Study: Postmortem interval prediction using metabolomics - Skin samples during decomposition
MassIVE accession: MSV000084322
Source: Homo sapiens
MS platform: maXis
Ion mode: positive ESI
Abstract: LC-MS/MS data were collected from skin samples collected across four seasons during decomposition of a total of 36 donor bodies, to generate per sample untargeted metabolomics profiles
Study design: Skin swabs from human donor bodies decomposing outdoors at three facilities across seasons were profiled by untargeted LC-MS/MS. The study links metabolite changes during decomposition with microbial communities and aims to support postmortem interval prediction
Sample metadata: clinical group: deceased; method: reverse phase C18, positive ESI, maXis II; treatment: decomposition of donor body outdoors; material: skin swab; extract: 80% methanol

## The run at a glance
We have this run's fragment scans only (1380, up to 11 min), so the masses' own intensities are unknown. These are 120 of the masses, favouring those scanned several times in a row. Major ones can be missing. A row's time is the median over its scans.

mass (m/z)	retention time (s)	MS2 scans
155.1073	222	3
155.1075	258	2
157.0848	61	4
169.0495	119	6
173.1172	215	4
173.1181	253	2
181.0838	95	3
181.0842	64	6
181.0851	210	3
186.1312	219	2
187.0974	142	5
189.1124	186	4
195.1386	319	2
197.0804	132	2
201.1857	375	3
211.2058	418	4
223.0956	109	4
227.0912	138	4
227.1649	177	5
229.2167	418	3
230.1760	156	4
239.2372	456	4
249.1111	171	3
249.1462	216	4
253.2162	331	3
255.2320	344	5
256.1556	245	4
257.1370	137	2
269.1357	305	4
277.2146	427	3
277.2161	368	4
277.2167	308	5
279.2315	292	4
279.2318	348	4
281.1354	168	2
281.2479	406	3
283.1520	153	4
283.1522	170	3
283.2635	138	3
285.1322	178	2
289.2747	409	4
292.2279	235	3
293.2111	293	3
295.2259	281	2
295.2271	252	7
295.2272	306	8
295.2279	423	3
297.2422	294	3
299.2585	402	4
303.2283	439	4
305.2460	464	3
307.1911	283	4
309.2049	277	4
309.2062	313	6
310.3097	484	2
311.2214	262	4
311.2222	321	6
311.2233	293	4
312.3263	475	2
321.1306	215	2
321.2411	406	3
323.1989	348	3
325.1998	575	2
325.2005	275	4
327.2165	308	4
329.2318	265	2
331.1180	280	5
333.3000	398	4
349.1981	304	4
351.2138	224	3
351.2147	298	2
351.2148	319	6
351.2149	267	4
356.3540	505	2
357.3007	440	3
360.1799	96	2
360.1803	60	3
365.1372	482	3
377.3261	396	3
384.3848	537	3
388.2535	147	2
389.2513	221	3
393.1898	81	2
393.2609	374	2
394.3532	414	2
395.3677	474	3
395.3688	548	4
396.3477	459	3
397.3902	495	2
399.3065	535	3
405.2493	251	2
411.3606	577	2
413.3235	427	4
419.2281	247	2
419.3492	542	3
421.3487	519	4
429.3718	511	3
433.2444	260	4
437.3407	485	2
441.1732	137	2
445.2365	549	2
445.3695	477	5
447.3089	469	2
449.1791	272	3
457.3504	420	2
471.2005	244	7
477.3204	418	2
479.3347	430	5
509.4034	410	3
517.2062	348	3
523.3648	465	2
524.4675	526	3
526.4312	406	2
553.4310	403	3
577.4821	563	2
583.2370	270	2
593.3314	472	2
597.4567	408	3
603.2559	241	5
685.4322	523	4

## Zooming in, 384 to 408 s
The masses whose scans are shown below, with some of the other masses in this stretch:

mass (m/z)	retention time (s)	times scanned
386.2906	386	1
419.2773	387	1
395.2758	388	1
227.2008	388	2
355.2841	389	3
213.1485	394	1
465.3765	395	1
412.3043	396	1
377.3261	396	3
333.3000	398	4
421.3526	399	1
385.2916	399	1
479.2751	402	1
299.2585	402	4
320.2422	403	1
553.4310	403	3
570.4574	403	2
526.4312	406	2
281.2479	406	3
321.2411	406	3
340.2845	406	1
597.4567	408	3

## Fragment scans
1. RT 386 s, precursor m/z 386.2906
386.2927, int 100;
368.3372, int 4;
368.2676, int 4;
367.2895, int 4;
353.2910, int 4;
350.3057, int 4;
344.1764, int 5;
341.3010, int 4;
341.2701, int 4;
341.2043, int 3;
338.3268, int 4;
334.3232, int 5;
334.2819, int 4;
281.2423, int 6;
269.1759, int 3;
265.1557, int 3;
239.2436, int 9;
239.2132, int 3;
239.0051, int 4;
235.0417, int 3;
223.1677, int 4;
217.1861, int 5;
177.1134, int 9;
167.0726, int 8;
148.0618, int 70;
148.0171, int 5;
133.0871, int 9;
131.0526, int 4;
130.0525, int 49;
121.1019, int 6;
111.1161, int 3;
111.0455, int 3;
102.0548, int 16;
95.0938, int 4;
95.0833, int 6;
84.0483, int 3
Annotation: [M+H]+ of C21H39NO5; a weak lead is N-Palmitoyl glutamic acid, CCCCCCCCCCCCCCCC(=O)NC(CCC(=O)O)C(=O)O or something close to it. Class: Carboxylic acids and derivatives.
Annotated peaks: m/z 386.2927 precursor | m/z 341.2701 C20H37O4+ loss of CH3NO | m/z 269.1759 C15H25O4+ | m/z 223.1677 C14H23O2+ | m/z 148.0618 C5H10NO4+ | m/z 121.1019 C9H13+ | m/z 111.1161 C8H15+ | m/z 111.0455 C6H7O2+ | m/z 102.0548 C4H8NO2+
Ranked candidates for C21H39NO5 [M+H]+: N-Palmitoyl glutamic acid, CCCCCCCCCCCCCCCC(=O)NC(CCC(=O)O)C(=O)O 31% | none of these 69%

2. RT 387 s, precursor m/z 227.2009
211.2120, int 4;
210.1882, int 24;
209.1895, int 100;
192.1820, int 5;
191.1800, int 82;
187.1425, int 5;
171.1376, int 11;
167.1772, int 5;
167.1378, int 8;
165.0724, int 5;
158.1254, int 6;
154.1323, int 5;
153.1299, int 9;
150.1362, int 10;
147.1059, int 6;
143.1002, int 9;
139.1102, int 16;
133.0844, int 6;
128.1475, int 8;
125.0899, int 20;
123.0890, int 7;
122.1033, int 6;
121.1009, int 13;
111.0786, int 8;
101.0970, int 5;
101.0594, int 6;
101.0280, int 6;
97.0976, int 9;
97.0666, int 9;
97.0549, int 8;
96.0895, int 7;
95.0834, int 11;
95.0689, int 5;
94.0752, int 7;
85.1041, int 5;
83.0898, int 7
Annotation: C14H27O2+; most likely C14H26O2 as [M+H]+. No structure assigned. A better scan would help confirm this.
Annotated peaks: m/z 209.1895 C14H25O+ loss of H2O | m/z 191.1800 C14H23+ loss of 2 H2O | m/z 171.1376 C10H19O2+ loss of C4H8 | m/z 139.1102 C9H15O+ loss of C5H12O | m/z 121.1009 C9H13+ | m/z 101.0970 C6H13O+ | m/z 101.0594 C5H9O2+ | m/z 97.0666 C6H9O+
Ranked candidates for C14H26O2 [M+H]+: delta-Tetradecalactone, CCCCCCCCCC1CCCC(=O)O1 17% | none of these 83%

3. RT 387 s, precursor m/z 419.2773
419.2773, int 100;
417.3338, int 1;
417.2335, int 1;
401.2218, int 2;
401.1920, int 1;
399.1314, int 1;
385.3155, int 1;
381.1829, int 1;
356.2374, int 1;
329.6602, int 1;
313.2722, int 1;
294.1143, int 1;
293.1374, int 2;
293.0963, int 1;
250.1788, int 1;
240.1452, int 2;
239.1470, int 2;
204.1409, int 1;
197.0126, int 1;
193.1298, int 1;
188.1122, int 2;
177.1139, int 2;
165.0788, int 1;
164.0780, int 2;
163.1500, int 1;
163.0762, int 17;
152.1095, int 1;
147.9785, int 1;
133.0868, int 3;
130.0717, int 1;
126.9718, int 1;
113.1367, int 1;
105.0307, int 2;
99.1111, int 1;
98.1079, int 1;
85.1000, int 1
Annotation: By mass alone: 163.1500 C12H19+, 85.1000 C6H13+. No formula scored well. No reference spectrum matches.

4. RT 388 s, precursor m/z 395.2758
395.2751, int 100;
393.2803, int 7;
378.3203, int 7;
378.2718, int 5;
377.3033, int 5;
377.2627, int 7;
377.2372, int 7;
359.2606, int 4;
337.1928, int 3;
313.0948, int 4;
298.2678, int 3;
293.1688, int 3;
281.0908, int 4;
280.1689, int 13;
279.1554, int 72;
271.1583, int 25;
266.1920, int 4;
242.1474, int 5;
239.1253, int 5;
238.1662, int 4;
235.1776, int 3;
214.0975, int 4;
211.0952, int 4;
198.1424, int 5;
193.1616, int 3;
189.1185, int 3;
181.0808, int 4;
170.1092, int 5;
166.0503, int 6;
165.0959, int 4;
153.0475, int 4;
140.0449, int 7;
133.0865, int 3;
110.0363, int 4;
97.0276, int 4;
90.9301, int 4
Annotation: No formula scored well. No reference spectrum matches.

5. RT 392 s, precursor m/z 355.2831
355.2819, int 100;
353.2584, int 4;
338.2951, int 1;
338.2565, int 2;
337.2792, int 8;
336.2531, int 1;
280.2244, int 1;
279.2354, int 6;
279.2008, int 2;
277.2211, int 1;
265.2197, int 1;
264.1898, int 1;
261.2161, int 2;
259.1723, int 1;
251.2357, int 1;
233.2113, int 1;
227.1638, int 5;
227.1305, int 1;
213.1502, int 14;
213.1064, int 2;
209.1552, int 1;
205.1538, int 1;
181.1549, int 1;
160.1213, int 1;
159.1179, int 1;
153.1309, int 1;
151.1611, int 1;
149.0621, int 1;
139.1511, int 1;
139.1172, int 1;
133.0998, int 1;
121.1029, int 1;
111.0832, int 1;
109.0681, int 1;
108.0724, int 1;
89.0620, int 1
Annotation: Tentative composition C21H39O4+. A better scan would help confirm this.

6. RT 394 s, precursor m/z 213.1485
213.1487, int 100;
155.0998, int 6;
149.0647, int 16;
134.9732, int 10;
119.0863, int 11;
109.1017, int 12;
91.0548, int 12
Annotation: Tentative composition C12H21O3+. A better scan would help confirm this.
Annotated peaks: m/z 213.1487 precursor | m/z 119.0863 C9H11+ | m/z 109.1017 C8H13+ | m/z 91.0548 C7H7+
Ranked candidates for C12H20O3 [M+H]+: 4,4,5,7,7-pentamethyl-3,6-dioxabicyclo[3.2.2]nonan-2-one, CC1(C)OC2(C)CCC1C(=O)OC2(C)C 4% | 3-butyl-5-(prop-2-enoxymethyl)oxolan-2-one, C=CCOCC1CC(CCCC)C(=O)O1 4% | CC1(C)C2CCC1(C)C(O)(CC(=O)O)C2 3% | none of these 89%

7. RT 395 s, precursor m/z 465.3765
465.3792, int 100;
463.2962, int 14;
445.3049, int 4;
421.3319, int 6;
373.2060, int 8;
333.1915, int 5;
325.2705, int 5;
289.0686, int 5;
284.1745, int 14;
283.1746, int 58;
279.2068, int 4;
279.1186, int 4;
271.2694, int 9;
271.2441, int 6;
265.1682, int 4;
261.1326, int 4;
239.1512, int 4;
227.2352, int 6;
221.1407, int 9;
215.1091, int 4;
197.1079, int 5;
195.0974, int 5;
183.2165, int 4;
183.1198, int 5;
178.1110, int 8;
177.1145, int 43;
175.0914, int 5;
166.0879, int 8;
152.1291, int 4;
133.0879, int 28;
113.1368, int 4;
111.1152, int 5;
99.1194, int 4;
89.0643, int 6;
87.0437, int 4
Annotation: Tentative composition C25H53O7+.

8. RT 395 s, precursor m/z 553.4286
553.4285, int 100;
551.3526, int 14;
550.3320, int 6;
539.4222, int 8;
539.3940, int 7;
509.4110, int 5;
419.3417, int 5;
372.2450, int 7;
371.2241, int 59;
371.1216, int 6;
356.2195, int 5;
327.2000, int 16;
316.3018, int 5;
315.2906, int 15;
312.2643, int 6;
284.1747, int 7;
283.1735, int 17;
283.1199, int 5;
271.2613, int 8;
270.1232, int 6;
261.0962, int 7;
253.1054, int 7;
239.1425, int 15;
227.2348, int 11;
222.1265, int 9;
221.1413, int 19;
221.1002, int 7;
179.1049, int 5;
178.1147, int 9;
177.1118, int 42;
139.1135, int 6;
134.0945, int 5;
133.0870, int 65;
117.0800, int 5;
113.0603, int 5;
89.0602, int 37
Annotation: Tentative composition C29H61O9+. Class: Organooxygen compounds.
Annotated peaks: m/z 553.4285 precursor | m/z 419.3417 C23H47O6+ | m/z 371.2241 C16H35O9+ | m/z 327.2000 C14H31O8+ | m/z 315.2906 C19H39O3+ | m/z 283.1735 C12H27O7+ | m/z 271.2613 C17H35O2+ | m/z 239.1425 C17H19O+ | m/z 227.2348 C15H31O+ | m/z 221.1002 C9H17O6+ | m/z 179.1049 C11H15O2+ | m/z 177.1118 C8H17O4+ | m/z 139.1135 C9H15O+ | m/z 133.0870 C6H13O3+ | m/z 113.0603 C6H9O2+ | m/z 89.0602 C4H9O2+
Ranked candidates for C29H60O9 [M+H]+: CCCCCCCCCCCCCOCCOCCOCCOCCOCCOCCOCCOCCO 5% | CCCCCCCCCCCC(C)OCCOCCOCCOCCOCCOCCOCCOCCO 3% | CC(C)CCCCCCCCCCOCCOCCOCCOCCOCCOCCOCCOCCO 3% | none of these 89%

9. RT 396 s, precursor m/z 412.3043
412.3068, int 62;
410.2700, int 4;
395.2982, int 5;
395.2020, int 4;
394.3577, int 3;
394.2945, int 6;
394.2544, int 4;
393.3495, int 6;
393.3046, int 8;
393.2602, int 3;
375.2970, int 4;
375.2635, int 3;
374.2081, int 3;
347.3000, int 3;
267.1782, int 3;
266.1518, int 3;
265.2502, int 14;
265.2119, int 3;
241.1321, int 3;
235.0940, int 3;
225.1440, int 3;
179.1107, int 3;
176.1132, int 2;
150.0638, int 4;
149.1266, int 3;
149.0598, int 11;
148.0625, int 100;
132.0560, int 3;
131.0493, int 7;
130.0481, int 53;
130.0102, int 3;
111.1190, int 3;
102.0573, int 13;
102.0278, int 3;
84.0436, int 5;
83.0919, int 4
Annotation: Ion formula C23H42NO5+; adduct and structure open. Much of the strong signal is not assigned to this ion.

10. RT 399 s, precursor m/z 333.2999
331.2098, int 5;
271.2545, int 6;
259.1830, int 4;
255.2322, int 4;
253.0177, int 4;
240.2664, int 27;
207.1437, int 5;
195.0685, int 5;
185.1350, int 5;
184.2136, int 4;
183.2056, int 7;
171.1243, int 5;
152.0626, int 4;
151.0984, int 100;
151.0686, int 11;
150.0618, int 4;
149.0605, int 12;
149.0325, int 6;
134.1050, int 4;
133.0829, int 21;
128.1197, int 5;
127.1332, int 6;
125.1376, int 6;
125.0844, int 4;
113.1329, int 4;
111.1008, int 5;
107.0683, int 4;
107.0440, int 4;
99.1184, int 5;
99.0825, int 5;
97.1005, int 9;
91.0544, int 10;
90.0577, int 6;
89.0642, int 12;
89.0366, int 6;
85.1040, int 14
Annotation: C19H41O4+; most likely C19H40O4 as [M+H]+. No structure assigned.

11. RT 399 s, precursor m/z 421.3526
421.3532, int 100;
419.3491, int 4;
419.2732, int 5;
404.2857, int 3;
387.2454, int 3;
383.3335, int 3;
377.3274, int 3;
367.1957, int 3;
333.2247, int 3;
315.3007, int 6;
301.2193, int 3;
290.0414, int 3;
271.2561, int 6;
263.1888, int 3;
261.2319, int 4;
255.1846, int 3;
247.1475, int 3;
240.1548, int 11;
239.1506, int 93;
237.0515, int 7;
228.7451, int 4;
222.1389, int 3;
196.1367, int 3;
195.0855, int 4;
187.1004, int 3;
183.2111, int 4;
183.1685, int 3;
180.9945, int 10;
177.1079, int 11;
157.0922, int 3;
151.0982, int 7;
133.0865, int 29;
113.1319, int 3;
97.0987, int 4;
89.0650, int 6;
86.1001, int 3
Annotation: C23H49O6+; most likely C23H48O6 as [M+H]+. No structure assigned. A better scan would help confirm this.
Annotated peaks: m/z 239.1506 C10H23O6+ | m/z 195.0855 C7H15O6+ | m/z 151.0982 C6H15O4+

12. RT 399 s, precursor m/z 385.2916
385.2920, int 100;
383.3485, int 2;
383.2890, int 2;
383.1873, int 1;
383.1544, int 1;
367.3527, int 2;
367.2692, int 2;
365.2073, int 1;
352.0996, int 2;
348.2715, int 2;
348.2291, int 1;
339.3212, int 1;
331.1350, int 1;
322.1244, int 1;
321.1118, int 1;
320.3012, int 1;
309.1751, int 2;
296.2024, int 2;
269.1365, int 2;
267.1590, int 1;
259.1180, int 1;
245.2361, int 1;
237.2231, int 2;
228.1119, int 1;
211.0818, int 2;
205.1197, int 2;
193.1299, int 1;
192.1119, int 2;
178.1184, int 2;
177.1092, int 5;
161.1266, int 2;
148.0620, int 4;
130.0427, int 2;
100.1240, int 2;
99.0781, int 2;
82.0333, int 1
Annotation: Tentative composition C22H41O5+. A better scan would help confirm this.

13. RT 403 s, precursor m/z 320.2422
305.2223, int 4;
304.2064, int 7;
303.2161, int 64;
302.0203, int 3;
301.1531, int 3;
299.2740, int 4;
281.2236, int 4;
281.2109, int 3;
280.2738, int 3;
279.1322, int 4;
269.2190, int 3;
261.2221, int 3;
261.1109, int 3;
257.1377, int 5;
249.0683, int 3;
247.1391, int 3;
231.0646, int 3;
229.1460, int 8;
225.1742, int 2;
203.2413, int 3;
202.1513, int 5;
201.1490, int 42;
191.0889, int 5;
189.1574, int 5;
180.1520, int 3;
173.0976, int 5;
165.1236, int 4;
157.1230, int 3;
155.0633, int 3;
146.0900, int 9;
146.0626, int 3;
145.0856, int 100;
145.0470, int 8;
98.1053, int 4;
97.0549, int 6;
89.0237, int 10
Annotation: C16H34NO5+; most likely C16H30O5 as [M+NH4]+. No structure assigned. A better scan would help confirm this.
Annotated peaks: m/z 303.2161 C16H31O5+ loss of NH3 | m/z 201.1490 C11H21O3+ | m/z 173.0976 C12H13O+ | m/z 145.0856 C7H13O3+ | m/z 89.0237 C3H5O3+

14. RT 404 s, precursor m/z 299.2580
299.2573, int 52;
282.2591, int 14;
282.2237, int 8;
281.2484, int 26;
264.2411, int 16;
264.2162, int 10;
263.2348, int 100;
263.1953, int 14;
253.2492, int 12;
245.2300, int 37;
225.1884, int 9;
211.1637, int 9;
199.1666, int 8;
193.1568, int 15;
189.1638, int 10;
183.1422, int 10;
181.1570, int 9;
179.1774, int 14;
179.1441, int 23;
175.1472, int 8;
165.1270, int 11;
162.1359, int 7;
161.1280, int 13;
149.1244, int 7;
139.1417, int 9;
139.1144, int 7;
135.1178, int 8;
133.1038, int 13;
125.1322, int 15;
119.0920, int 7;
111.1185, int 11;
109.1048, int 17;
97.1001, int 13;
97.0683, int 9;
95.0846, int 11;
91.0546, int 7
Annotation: Ion formula C18H35O3+; adduct and structure open.

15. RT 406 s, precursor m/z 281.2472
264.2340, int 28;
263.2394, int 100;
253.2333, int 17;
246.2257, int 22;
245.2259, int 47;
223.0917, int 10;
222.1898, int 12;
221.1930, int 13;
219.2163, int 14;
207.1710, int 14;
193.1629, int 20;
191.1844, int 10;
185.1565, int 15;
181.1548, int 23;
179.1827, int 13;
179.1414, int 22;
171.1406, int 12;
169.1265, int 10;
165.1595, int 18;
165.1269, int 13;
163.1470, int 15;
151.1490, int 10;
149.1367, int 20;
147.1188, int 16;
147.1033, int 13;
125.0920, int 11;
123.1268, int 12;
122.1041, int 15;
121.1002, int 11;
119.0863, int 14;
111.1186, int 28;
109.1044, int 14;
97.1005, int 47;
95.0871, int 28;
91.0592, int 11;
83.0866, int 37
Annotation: Neutral losses: H2O to 263.2394, 2 H2O to 245.2259. Candidate ion formulas, none certain: C18H33O2+ 0.89. The first would be C18H32O2 as [M+H]+. Under C18H33O2+: fragment formulas: 263.2394 C18H31O+, 245.2259 C18H29+, 179.1414 C12H19O+, 165.1269 C11H17O+, 163.1470 C12H19+, 151.1490 C11H19+, 121.1002 C9H13+, 119.0863 C9H11+, 111.1186 C8H15+, 97.1005 C7H13+, 95.0871 C7H11+, 83.0866 C6H11+. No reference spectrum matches.

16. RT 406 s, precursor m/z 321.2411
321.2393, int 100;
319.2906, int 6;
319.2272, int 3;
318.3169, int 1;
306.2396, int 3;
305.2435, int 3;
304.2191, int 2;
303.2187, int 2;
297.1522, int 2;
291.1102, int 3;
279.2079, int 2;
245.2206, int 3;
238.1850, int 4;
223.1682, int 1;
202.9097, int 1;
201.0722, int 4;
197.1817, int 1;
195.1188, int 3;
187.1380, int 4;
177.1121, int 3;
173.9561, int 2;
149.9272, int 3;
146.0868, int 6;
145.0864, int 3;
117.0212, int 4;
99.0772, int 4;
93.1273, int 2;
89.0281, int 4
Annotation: Tentative composition C20H33O3+. A better scan would help confirm this.

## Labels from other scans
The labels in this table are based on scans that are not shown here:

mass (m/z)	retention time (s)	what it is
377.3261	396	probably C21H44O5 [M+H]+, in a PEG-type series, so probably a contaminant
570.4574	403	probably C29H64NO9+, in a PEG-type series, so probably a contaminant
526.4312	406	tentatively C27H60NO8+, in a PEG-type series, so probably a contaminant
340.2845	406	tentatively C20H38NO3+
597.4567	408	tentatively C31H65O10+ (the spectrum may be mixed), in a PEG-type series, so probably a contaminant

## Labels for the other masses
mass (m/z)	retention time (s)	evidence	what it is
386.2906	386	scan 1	tentatively N-Palmitoyl glutamic acid or an isomer, C21H39NO5 [M+H]+
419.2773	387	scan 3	not assigned
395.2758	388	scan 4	not assigned
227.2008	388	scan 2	probably C14H26O2 [M+H]+
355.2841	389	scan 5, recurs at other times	tentatively C21H39O4+ (perhaps background, or a peak's tail)
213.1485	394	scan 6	tentatively C12H21O3+
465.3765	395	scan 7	tentatively C25H53O7+, in a PEG-type series, so probably a contaminant
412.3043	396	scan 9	probably C23H42NO5+ (the spectrum may be mixed)
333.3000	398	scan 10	probably C19H40O4 [M+H]+, in a PEG-type series, so probably a contaminant
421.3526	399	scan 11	probably C23H48O6 [M+H]+, in a PEG-type series, so probably a contaminant
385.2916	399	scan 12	tentatively C22H41O5+
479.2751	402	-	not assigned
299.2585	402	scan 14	probably C18H35O3+
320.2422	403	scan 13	probably C16H30O5 [M+NH4]+
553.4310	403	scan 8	tentatively C29H61O9+, in a PEG-type series, so probably a contaminant
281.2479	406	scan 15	not assigned
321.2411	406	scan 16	tentatively C20H33O3+